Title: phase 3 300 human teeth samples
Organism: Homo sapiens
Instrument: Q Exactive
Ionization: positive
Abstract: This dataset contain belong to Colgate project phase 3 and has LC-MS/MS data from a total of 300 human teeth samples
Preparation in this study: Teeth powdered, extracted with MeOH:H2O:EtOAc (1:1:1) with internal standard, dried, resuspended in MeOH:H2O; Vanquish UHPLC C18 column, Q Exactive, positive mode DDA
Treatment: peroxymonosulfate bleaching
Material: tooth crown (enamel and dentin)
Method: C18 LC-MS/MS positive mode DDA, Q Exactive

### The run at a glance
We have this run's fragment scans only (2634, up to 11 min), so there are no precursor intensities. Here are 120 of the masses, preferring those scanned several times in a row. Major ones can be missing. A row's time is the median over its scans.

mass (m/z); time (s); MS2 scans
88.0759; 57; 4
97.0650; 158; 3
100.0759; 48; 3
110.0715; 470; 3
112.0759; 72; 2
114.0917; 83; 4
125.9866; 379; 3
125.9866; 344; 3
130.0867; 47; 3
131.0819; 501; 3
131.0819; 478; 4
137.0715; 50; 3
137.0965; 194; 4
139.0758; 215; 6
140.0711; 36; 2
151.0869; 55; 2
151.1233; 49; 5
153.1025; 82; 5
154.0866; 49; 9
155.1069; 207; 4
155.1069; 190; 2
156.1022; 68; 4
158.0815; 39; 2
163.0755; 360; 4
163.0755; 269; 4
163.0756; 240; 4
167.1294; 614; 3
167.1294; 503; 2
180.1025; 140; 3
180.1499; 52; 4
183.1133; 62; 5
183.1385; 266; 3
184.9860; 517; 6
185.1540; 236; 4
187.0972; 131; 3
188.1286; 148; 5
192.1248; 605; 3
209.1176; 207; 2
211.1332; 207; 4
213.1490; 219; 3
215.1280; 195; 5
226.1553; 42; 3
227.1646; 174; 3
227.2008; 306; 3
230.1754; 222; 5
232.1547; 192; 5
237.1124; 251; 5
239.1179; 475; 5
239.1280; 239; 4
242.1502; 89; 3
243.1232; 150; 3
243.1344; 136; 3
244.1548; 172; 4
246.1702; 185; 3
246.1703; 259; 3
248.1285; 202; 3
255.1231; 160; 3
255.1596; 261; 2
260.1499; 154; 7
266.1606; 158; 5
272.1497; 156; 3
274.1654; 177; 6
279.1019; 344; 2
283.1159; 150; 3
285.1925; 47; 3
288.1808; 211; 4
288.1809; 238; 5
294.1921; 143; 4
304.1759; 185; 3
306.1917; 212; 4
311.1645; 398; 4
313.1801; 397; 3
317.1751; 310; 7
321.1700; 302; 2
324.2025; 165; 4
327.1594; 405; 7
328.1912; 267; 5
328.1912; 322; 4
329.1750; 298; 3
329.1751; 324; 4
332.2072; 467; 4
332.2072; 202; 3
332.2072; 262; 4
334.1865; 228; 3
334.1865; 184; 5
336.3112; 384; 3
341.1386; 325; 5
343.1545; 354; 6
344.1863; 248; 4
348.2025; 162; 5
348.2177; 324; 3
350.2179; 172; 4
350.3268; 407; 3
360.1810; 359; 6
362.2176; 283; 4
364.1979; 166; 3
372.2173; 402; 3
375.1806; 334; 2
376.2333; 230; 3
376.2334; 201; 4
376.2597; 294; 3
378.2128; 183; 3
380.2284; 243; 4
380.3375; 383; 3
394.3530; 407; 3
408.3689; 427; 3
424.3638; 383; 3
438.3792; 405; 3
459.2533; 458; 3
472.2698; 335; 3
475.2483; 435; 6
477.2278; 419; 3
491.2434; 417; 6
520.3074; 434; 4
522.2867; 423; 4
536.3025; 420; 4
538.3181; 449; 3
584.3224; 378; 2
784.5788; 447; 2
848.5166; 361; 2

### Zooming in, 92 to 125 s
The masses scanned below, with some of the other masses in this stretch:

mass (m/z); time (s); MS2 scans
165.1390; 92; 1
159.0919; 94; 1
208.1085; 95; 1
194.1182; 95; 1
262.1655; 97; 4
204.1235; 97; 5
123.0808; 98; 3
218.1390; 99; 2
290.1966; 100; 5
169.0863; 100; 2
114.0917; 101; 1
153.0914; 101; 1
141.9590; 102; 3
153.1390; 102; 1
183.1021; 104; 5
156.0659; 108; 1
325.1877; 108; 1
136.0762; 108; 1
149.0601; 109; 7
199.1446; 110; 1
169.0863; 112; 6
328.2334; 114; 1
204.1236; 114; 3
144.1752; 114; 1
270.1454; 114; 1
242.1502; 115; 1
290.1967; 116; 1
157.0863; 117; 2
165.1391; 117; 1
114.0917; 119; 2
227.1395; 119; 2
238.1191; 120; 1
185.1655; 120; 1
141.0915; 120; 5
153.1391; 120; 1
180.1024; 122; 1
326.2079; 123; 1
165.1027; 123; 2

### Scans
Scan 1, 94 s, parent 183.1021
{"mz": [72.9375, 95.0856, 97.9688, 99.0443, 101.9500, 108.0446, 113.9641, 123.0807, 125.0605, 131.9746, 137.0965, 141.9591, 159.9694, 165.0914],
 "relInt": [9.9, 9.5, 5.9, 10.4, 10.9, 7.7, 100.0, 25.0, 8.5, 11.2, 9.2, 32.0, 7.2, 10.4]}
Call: Likely formula C10H14O3 ([M+H]+, ion C10H15O3+). Some main peaks are unassigned, so the spectrum may be mixed.

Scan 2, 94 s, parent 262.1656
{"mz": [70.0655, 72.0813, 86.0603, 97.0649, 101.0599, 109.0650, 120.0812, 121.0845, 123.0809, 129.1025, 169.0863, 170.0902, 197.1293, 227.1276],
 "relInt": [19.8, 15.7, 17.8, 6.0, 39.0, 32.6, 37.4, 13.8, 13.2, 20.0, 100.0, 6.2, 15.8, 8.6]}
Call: Ion formula probably C12H24NO5+. (p = 0.68).
Annotated peaks: 227.1276 = C12H19O4+ (H2O + NH3 lost) | 169.0863 = C9H13O3+ | 109.0650 = C7H9O+ | 101.0599 = C5H9O2+ (C7H15NO3 lost) | 97.0649 = C6H9O+ (C6H15NO4 lost)

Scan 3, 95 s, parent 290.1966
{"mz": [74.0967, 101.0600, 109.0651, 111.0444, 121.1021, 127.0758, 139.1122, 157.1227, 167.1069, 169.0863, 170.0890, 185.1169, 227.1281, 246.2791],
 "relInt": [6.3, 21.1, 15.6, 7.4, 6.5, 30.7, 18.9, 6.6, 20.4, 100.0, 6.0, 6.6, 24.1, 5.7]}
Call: Ion formula probably C14H28NO5+. Some main peaks are unassigned, so the spectrum may be mixed.

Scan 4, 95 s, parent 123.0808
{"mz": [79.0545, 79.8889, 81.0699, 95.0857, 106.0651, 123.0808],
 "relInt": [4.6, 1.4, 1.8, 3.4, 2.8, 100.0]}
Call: Likely formula C8H10O ([M+H]+, ion C8H11O+). (p = 0.80).
Candidates for C8H10O [M+H]+, with the chance of each: bicyclo[3.1.1]hept-3-ene-2-carbaldehyde, O=CC1C=CC2CC1C2, p=8% | 2-cyclohexa-2,4-dien-1-ylacetaldehyde, O=CCC1C=CC=CC1, p=7% | spiro[2.5]oct-1-en-6-one, O=C1CCC2(C=C2)CC1, p=6% | 2-cyclohexa-2,5-dien-1-ylacetaldehyde, O=CCC1C=CCC=C1, p=5% | other, p=74%
Annotated peaks: 95.0857 = C7H11+ (CO lost) | 81.0699 = C6H9+ (C2H2O lost) | 79.0545 = C6H7+ (C2H4O lost)

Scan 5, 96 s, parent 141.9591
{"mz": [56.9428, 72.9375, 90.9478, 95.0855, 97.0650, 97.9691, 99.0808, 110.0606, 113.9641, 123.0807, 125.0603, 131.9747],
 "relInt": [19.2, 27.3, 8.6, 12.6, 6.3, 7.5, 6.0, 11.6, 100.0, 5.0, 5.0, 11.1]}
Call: Likely iron adduct ion: FeC3H4NO2+. (p = 0.97)

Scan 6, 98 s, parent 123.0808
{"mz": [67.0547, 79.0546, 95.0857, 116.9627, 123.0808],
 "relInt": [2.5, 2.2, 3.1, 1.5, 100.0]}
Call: Likely formula C8H10O ([M+H]+, ion C8H11O+). (p = 0.73).
Candidates for C8H10O [M+H]+, with the chance of each: cyclohepta-2,4-diene-1-carbaldehyde, O=CC1C=CC=CCC1, p=9% | 2,3-dimethylhex-2-en-4-ynal, CC#CC(C)=C(C)C=O, p=5% | 3-(cyclopenten-1-yl)prop-2-enal, O=CC=CC1=CCCC1, p=5% | 4,4-dimethylcyclohex-2-yn-1-one, CC1(C)C#CC(=O)CC1, p=4% | 3-cyclopent-3-en-1-ylidenepropanal, O=CCC=C1CC=CC1, p=4% | other, p=73%
Annotated peaks: 95.0857 = C7H11+ (CO lost) | 79.0546 = C6H7+ (C2H4O lost) | 67.0547 = C5H7+ (C3H4O lost)

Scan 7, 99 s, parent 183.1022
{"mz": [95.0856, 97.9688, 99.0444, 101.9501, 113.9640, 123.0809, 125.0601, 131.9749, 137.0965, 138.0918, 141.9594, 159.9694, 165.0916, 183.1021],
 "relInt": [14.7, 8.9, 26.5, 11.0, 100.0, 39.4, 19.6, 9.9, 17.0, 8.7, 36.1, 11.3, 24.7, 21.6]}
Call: Likely formula C10H14O3 ([M+H]+, ion C10H15O3+).

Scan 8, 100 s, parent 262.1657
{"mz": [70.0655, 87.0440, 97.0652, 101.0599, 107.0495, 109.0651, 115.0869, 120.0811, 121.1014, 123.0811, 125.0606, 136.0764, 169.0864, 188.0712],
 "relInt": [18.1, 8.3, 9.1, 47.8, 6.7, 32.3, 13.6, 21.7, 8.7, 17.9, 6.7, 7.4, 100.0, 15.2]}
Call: Ion formula probably C12H24NO5+. (p = 0.77).
Annotated peaks: 169.0864 = C9H13O3+ | 125.0606 = C7H9O2+ | 121.1014 = C9H13+ | 109.0651 = C7H9O+ | 107.0495 = C7H7O+ | 101.0599 = C5H9O2+ (C7H15NO3 lost) | 97.0652 = C6H9O+ (C6H15NO4 lost) | 87.0440 = C4H7O2+ (C8H17NO3 lost)

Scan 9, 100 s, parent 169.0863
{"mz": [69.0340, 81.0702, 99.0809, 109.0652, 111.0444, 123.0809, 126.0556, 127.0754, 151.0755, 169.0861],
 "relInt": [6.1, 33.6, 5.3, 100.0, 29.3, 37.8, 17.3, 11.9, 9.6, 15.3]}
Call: Ion formula C9H13O3+; adduct and structure open. (p = 1.00).
Annotated peaks: 169.0861 = precursor | 151.0755 = C9H11O2+ (H2O lost) | 127.0754 = C7H11O2+ (C2H2O lost) | 111.0444 = C6H7O2+ (C3H6O lost) | 109.0652 = C7H9O+ (C2H4O2 lost) | 99.0809 = C6H11O+ (C3H2O2 lost) | 81.0702 = C6H9+ (C3H4O3 lost) | 69.0340 = C4H5O+ (C5H8O2 lost)

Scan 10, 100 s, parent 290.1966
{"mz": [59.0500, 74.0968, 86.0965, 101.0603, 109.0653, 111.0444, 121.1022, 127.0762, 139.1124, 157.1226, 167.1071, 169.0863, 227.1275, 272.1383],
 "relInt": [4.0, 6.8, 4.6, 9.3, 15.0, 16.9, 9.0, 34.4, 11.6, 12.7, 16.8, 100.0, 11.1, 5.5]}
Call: Ion formula probably C14H28NO5+. Some main peaks are unassigned, so the spectrum may be mixed.

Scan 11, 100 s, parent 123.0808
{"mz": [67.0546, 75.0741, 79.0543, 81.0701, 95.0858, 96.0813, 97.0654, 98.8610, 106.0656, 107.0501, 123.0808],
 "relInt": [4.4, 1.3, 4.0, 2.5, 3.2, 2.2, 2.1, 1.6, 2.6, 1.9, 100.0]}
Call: Ion formula C8H11O+; adduct and structure open. (p = 0.93).
Candidates for C8H10O [M+H]+, with the chance of each: cyclohepta-1,3-diene-1-carbaldehyde, O=CC1=CC=CCCC1, p=10% | 2-[1-(1-bicyclo[1.1.0]butanyl)ethyl]oxirene, CC(C1=CO1)C12CC1C2, p=10% | 3-cyclopent-3-en-1-ylprop-2-enal, O=CC=CC1CC=CC1, p=8% | other, p=72%
Annotated peaks: 107.0501 = C7H7O+ (CH4 lost) | 97.0654 = C6H9O+ (C2H2 lost) | 95.0858 = C7H11+ (CO lost) | 81.0701 = C6H9+ (C2H2O lost) | 79.0543 = C6H7+ (C2H4O lost) | 67.0546 = C5H7+ (C3H4O lost)

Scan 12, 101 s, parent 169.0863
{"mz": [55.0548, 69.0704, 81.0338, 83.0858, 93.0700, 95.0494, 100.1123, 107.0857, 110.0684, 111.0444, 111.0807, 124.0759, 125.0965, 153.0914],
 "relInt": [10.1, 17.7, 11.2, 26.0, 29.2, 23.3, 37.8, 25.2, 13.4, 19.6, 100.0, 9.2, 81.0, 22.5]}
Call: Ion formula C9H13O3+; adduct and structure open. (p = 0.99).
Annotated peaks: 125.0965 = C8H13O+ (CO2 lost) | 111.0807 = C7H11O+ (C2H2O2 lost) | 111.0444 = C6H7O2+ (C3H6O lost) | 107.0857 = C8H11+ (CH2O3 lost) | 95.0494 = C6H7O+ (C3H6O2 lost) | 93.0700 = C7H9+ (C2H4O3 lost) | 83.0858 = C6H11+ (C3H2O3 lost) | 81.0338 = C5H5O+ (C4H8O2 lost) | 69.0704 = C5H9+ (C4H4O3 lost) | 55.0548 = C4H7+ (C5H6O3 lost)

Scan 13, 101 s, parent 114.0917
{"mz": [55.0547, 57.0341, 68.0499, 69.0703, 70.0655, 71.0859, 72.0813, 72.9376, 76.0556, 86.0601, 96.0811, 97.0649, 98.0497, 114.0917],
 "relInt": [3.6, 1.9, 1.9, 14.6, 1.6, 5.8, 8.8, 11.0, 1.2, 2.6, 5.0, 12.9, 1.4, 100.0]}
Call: Likely formula C6H11NO ([M+H]+, ion C6H12NO+). (p = 0.87).
Annotated peaks: 114.0917 = precursor | 97.0649 = C6H9O+ (NH3 lost) | 96.0811 = C6H10N+ (H2O lost) | 86.0601 = C4H8NO+ (C2H4 lost) | 72.0813 = C4H10N+ (C2H2O lost) | 71.0859 = C5H11+ (HNCO lost) | 70.0655 = C4H8N+ (C2H4O lost) | 69.0703 = C5H9+ (CH3NO lost) | 68.0499 = C4H6N+ (C2H6O lost) | 57.0341 = C3H5O+ (C3H7N lost) | 55.0547 = C4H7+ (C2H5NO lost)

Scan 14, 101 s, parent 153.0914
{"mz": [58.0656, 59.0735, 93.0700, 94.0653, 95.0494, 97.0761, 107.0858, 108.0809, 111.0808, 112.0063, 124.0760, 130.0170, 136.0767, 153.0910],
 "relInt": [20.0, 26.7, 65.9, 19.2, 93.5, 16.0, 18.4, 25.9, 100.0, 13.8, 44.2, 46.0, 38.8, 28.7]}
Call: Ion formula C9H13O2+; adduct and structure open. A better scan would help confirm this.

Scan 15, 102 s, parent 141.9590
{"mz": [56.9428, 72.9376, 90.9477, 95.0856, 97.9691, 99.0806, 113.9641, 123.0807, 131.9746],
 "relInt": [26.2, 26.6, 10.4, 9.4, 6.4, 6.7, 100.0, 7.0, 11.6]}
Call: Likely iron adduct ion: FeC3H4NO2+. (p = 0.97)

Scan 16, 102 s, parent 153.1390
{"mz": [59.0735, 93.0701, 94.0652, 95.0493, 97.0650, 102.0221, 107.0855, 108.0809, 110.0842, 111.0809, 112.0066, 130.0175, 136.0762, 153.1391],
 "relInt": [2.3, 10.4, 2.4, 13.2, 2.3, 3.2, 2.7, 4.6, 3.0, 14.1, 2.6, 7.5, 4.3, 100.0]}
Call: Ion formula C9H17N2+; adduct and structure open.

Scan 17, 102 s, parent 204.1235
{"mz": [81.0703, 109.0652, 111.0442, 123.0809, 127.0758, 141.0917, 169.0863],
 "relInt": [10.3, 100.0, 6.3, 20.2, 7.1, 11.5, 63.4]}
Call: Ion formula C9H18NO4+; adduct and structure open. (p = 1.00). Likely class: Lactones.
Annotated peaks: 169.0863 = C9H13O3+ (H2O + NH3 lost) | 141.0917 = C8H13O2+ (CH5NO2 lost) | 127.0758 = C7H11O2+ (C2H7NO2 lost) | 111.0442 = C6H7O2+ | 109.0652 = C7H9O+ | 81.0703 = C6H9+ (C3H9NO4 lost)

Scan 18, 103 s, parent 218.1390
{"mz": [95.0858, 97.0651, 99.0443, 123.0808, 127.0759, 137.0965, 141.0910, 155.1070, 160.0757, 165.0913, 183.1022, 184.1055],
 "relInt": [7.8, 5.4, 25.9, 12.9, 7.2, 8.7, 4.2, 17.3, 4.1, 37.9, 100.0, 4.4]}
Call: Likely formula C10H16O4 ([M+NH4]+, ion C10H20NO4+). (p = 0.98).
Candidates for C10H16O4 [M+NH4]+, with the chance of each: 6,9-dioxo-decanoic acid, CC(=O)CCC(=O)CCCCC(=O)O, p=18% | other, p=82%
Annotated peaks: 183.1022 = C10H15O3+ (H2O + NH3 lost) | 165.0913 = C10H13O2+ (2 H2O + NH3 lost) | 155.1070 = C9H15O2+ (CH5NO2 lost) | 141.0910 = C8H13O2+ (C2H7NO2 lost) | 137.0965 = C9H13O+ | 127.0759 = C7H11O2+ (C3H9NO2 lost) | 99.0443 = C5H7O2+ (C5H13NO2 lost) | 97.0651 = C6H9O+ (C4H11NO3 lost) | 95.0858 = C7H11+ (C3H9NO4 lost)

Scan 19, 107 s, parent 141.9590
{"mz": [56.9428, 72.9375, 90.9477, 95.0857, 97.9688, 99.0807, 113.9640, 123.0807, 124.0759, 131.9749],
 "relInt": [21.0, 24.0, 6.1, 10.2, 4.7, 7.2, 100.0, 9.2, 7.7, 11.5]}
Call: Likely iron adduct ion: FeC3H4NO2+. (p = 0.97)

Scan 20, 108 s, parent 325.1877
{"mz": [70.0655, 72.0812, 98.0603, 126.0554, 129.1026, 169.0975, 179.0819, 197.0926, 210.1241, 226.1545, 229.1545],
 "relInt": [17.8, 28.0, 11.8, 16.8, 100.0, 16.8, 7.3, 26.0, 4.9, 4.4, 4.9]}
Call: Likely formula C15H24N4O4 ([M+H]+, ion C15H25N4O4+). (p = 0.93). Likely class: Carboxylic acids and derivatives.
Candidates for C15H24N4O4 [M+H]+, with the chance of each: CC(NC(=O)C1CCCN1C=O)C(=O)NCC(=O)N1CCCC1 (in silico), p=16% | other, p=84%
Annotated peaks: 229.1545 = C11H21N2O3+ (C4H4N2O lost) | 210.1241 = C10H16N3O2+ (C5H9NO2 lost) | 197.0926 = C9H13N2O3+ (C6H12N2O lost) | 179.0819 = C9H11N2O2+ (C6H14N2O2 lost) | 169.0975 = C8H13N2O2+ (C7H12N2O2 lost) | 129.1026 = C6H13N2O+ (C9H12N2O3 lost) | 126.0554 = C6H8NO2+ (C9H17N3O2 lost) | 98.0603 = C5H8NO+ | 72.0812 = C4H10N+ | 70.0655 = C4H8N+

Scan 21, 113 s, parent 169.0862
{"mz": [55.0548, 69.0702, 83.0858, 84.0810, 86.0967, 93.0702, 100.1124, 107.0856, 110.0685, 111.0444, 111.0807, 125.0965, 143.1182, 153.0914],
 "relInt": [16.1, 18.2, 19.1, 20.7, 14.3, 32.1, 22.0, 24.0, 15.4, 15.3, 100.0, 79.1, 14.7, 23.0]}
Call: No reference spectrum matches. Formula: undetermined. Mass differences fit CO2 to 125.0965, C3H2O3 to 83.0858. Small ions: 125.0965 C8H13O+, 111.0807 C7H11O+, 111.0444 C6H7O2+, 107.0856 C8H11+, 93.0702 C7H9+, 83.0858 C6H11+, 69.0702 C5H9+, 55.0548 C4H7+.

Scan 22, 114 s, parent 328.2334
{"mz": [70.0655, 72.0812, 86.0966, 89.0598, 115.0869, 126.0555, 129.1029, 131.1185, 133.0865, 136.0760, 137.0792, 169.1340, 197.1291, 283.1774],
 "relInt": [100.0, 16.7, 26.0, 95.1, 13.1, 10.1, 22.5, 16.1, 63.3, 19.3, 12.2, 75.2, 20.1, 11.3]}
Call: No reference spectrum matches. Formula: undetermined. Small ions: 169.1340 C9H17N2O+, 131.1185 C6H15N2O+, 129.1029 C6H13N2O+, 126.0555 C6H8NO2+, 115.0869 C5H11N2O+, 89.0598 C4H9O2+, 86.0966 C5H12N+, 72.0812 C4H10N+, 70.0655 C4H8N+. Often a marker: 89.0598 (polyethylene glycol unit), 86.0966 (leucine or isoleucine immonium), 70.0655 (proline immonium); isomers are possible.

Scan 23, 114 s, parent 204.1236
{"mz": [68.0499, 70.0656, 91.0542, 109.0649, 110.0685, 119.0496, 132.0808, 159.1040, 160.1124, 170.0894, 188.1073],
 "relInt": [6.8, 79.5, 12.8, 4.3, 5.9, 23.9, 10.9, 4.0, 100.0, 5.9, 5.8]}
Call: Ion formula C9H18NO4+; adduct and structure open. A better scan would help confirm this. (p = 0.98).
Annotated peaks: 119.0496 = C8H7O+ | 109.0649 = C7H9O+ | 91.0542 = C7H7+

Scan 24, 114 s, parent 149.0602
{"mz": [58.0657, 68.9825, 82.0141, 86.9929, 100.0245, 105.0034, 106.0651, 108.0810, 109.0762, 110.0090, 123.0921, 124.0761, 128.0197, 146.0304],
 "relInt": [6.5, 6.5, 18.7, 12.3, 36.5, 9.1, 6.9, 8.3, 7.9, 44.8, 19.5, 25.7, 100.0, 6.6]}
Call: Ion formula C9H9O2+; adduct and structure open. A better scan would help confirm this. Some main peaks are unassigned, so the spectrum may be mixed.

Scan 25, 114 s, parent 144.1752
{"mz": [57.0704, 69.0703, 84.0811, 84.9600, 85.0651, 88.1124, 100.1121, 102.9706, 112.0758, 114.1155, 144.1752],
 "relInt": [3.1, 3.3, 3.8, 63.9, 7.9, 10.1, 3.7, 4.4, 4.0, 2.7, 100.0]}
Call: Ion formula probably C9H22N+.

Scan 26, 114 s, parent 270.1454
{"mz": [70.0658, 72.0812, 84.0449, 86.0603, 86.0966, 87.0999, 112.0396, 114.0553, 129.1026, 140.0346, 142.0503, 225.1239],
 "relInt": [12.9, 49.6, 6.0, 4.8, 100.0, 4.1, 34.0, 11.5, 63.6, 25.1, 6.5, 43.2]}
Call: Ion formula probably C12H20N3O4+. (p = 0.59).
Annotated peaks: 225.1239 = C11H17N2O3+ (CH3NO lost) | 142.0503 = C6H8NO3+ (C6H12N2O lost) | 140.0346 = C6H6NO3+ (C6H14N2O lost) | 129.1026 = C6H13N2O+ (C6H7NO3 lost) | 114.0553 = C5H8NO2+ (C7H12N2O2 lost) | 112.0396 = C5H6NO2+ (C7H14N2O2 lost) | 86.0966 = C5H12N+ (C7H8N2O4 lost) | 86.0603 = C4H8NO+ (C8H12N2O3 lost) | 84.0449 = C4H6NO+ (C8H14N2O3 lost) | 72.0812 = C4H10N+ (C8H10N2O4 lost) | 70.0658 = C4H8N+

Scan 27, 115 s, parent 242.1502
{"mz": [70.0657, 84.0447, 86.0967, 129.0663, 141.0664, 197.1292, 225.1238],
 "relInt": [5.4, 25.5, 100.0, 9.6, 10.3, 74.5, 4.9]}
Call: Tentatively CC(C)CC1NC(=O)C(CCC(N)=O)NC1=O or a related isomer (C11H19N3O3, [M+H]+). (p = 0.51). Likely class: Carboxylic acids and derivatives.
Annotated peaks: 225.1238 = C11H17N2O3+ (NH3 lost) | 197.1292 = C10H17N2O2+ (CH3NO lost) | 141.0664 = C6H9N2O2+ (C5H11NO lost) | 129.0663 = C5H9N2O2+ (C6H11NO lost) | 86.0967 = C5H12N+ (C6H8N2O3 lost) | 84.0447 = C4H6NO+ (C7H14N2O2 lost) | 70.0657 = C4H8N+ (C7H12N2O3 lost)

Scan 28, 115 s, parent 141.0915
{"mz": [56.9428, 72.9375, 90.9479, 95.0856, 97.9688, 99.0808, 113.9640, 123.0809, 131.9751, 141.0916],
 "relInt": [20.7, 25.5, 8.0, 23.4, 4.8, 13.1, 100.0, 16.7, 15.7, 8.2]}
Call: Likely formula C8H12O2 ([M+H]+, ion C8H13O2+). Some main peaks are unassigned, so the spectrum may be mixed.

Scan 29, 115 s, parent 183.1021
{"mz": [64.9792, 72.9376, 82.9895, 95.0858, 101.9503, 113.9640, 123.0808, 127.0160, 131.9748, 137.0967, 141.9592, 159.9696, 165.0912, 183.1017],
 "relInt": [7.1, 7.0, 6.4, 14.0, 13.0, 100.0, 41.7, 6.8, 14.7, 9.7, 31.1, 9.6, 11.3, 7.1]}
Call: Likely formula C10H14O3 ([M+H]+, ion C10H15O3+). Some main peaks are unassigned, so the spectrum may be mixed.

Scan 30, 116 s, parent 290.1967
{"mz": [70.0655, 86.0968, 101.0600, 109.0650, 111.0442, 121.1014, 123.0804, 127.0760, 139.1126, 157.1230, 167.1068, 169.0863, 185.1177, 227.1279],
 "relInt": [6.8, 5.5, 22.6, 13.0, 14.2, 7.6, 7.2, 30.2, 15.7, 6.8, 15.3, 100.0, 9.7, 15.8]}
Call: Ion formula probably C14H28NO5+. Some main peaks are unassigned, so the spectrum may be mixed.

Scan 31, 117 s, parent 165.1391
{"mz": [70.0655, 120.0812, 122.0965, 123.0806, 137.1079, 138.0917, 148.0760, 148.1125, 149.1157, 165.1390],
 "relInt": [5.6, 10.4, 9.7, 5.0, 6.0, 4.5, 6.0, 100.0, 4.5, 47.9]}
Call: Ion formula C10H17N2+; adduct and structure open. (p = 1.00).
Annotated peaks: 165.1390 = precursor | 148.1125 = C10H14N+ (NH3 lost) | 137.1079 = C8H13N2+ (C2H4 lost) | 122.0965 = C8H12N+ (C2H5N lost) | 120.0812 = C8H10N+ (C2H7N lost) | 70.0655 = C4H8N+ (C6H9N lost)

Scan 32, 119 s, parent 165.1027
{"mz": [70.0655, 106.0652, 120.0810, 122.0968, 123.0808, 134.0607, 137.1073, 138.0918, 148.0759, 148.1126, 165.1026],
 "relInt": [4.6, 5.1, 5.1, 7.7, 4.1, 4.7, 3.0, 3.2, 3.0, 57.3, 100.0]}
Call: Ion formula probably C9H13N2O+.

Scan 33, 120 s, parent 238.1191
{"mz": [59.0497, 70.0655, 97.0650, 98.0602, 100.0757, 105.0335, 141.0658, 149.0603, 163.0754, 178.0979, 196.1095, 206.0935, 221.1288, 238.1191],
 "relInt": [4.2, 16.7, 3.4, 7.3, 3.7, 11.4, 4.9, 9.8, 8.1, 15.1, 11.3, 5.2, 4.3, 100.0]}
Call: Ion formula C11H16N3O3+; adduct and structure open. (p = 0.97).
Annotated peaks: 238.1191 = precursor | 206.0935 = C10H12N3O2+ (CH4O lost) | 196.1095 = C9H14N3O2+ (C2H2O lost) | 178.0979 = C9H12N3O+ (C2H4O2 lost) | 163.0754 = C10H11O2+ (CH5N3O lost) | 149.0603 = C9H9O2+ (C2H7N3O lost) | 141.0658 = C6H9N2O2+ (C5H7NO lost) | 105.0335 = C7H5O+ (C4H11N3O2 lost) | 100.0757 = C5H10NO+ (C6H6N2O2 lost) | 98.0602 = C5H8NO+ (C6H8N2O2 lost) | 97.0650 = C6H9O+ (C5H7N3O2 lost) | 70.0655 = C4H8N+ (C7H8N2O3 lost) | 59.0497 = C3H7O+ (C8H9N3O2 lost)

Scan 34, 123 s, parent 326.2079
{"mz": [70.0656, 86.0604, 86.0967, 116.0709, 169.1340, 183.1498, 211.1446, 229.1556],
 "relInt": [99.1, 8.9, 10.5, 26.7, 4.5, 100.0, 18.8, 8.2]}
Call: Likely formula C16H27N3O4 ([M+H]+, ion C16H28N3O4+). (p = 0.98). Likely class: Carboxylic acids and derivatives.
Candidates for C16H27N3O4 [M+H]+, with the chance of each: Pro-Leu-Pro, CC(C)CC(NC(=O)C1CCCN1)C(=O)N1CCCC1C(=O)O, p=21% | Pro-Ile-Pro, CCC(C)C(NC(=O)C1CCCN1)C(=O)N1CCCC1C(=O)O, p=18% | other, p=61%
Annotated peaks: 229.1556 = C11H21N2O3+ (C5H7NO lost) | 211.1446 = C11H19N2O2+ (C5H9NO2 lost) | 183.1498 = C10H19N2O+ (C6H9NO3 lost) | 169.1340 = C9H17N2O+ (C7H11NO3 lost) | 116.0709 = C5H10NO2+ | 86.0967 = C5H12N+ | 86.0604 = C4H8NO+ | 70.0656 = C4H8N+

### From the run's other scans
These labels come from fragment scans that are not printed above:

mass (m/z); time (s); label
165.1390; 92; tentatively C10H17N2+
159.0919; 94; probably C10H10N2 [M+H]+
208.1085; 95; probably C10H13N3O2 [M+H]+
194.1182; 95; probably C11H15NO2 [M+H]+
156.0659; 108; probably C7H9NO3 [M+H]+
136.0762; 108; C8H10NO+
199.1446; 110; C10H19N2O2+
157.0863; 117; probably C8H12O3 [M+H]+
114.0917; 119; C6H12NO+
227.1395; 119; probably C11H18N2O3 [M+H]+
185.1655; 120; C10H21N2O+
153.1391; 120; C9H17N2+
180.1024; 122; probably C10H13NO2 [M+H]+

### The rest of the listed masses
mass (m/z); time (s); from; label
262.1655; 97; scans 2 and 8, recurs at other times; tentatively C12H24NO5+ (perhaps background, or a peak's tail)
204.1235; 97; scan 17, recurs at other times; C9H18NO4+ (perhaps background, or a peak's tail)
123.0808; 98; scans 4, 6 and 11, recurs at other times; probably C8H10O [M+H]+ (perhaps background, or a peak's tail)
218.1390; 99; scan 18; probably C10H16O4 [M+NH4]+
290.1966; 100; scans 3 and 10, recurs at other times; tentatively C14H28NO5+ (the spectrum may be mixed) (perhaps background, or a peak's tail)
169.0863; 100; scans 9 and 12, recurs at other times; C9H13O3+ (perhaps background, or a peak's tail)
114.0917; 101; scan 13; probably C6H11NO [M+H]+
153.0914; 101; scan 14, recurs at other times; probably C9H13O2+ (perhaps background, or a peak's tail)
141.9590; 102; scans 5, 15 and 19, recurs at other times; probably an iron adduct ion (perhaps background, or a peak's tail)
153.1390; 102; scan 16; probably C9H17N2+
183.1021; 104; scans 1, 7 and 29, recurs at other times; probably C10H14O3 [M+H]+ (the spectrum may be mixed) (perhaps background, or a peak's tail)
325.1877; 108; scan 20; probably C15H24N4O4 [M+H]+
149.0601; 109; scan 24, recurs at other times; probably C9H9O2+ (the spectrum may be mixed) (perhaps background, or a peak's tail)
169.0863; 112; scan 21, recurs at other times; no label (perhaps background, or a peak's tail)
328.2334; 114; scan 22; no label
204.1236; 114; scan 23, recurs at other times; probably C9H18NO4+ (perhaps background, or a peak's tail)
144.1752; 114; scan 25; tentatively C9H22N+
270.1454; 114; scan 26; tentatively C12H20N3O4+
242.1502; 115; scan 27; tentatively CC(C)CC1NC(=O)C(CCC(N)=O)NC1=O or an isomer, C11H19N3O3 [M+H]+
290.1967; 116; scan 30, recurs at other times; tentatively C14H28NO5+ (the spectrum may be mixed) (perhaps background, or a peak's tail)
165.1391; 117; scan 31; C10H17N2+
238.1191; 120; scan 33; C11H16N3O3+
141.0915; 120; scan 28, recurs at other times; probably C8H12O2 [M+H]+ (the spectrum may be mixed) (perhaps background, or a peak's tail)
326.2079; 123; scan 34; probably C16H27N3O4 [M+H]+
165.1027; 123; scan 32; tentatively C9H13N2O+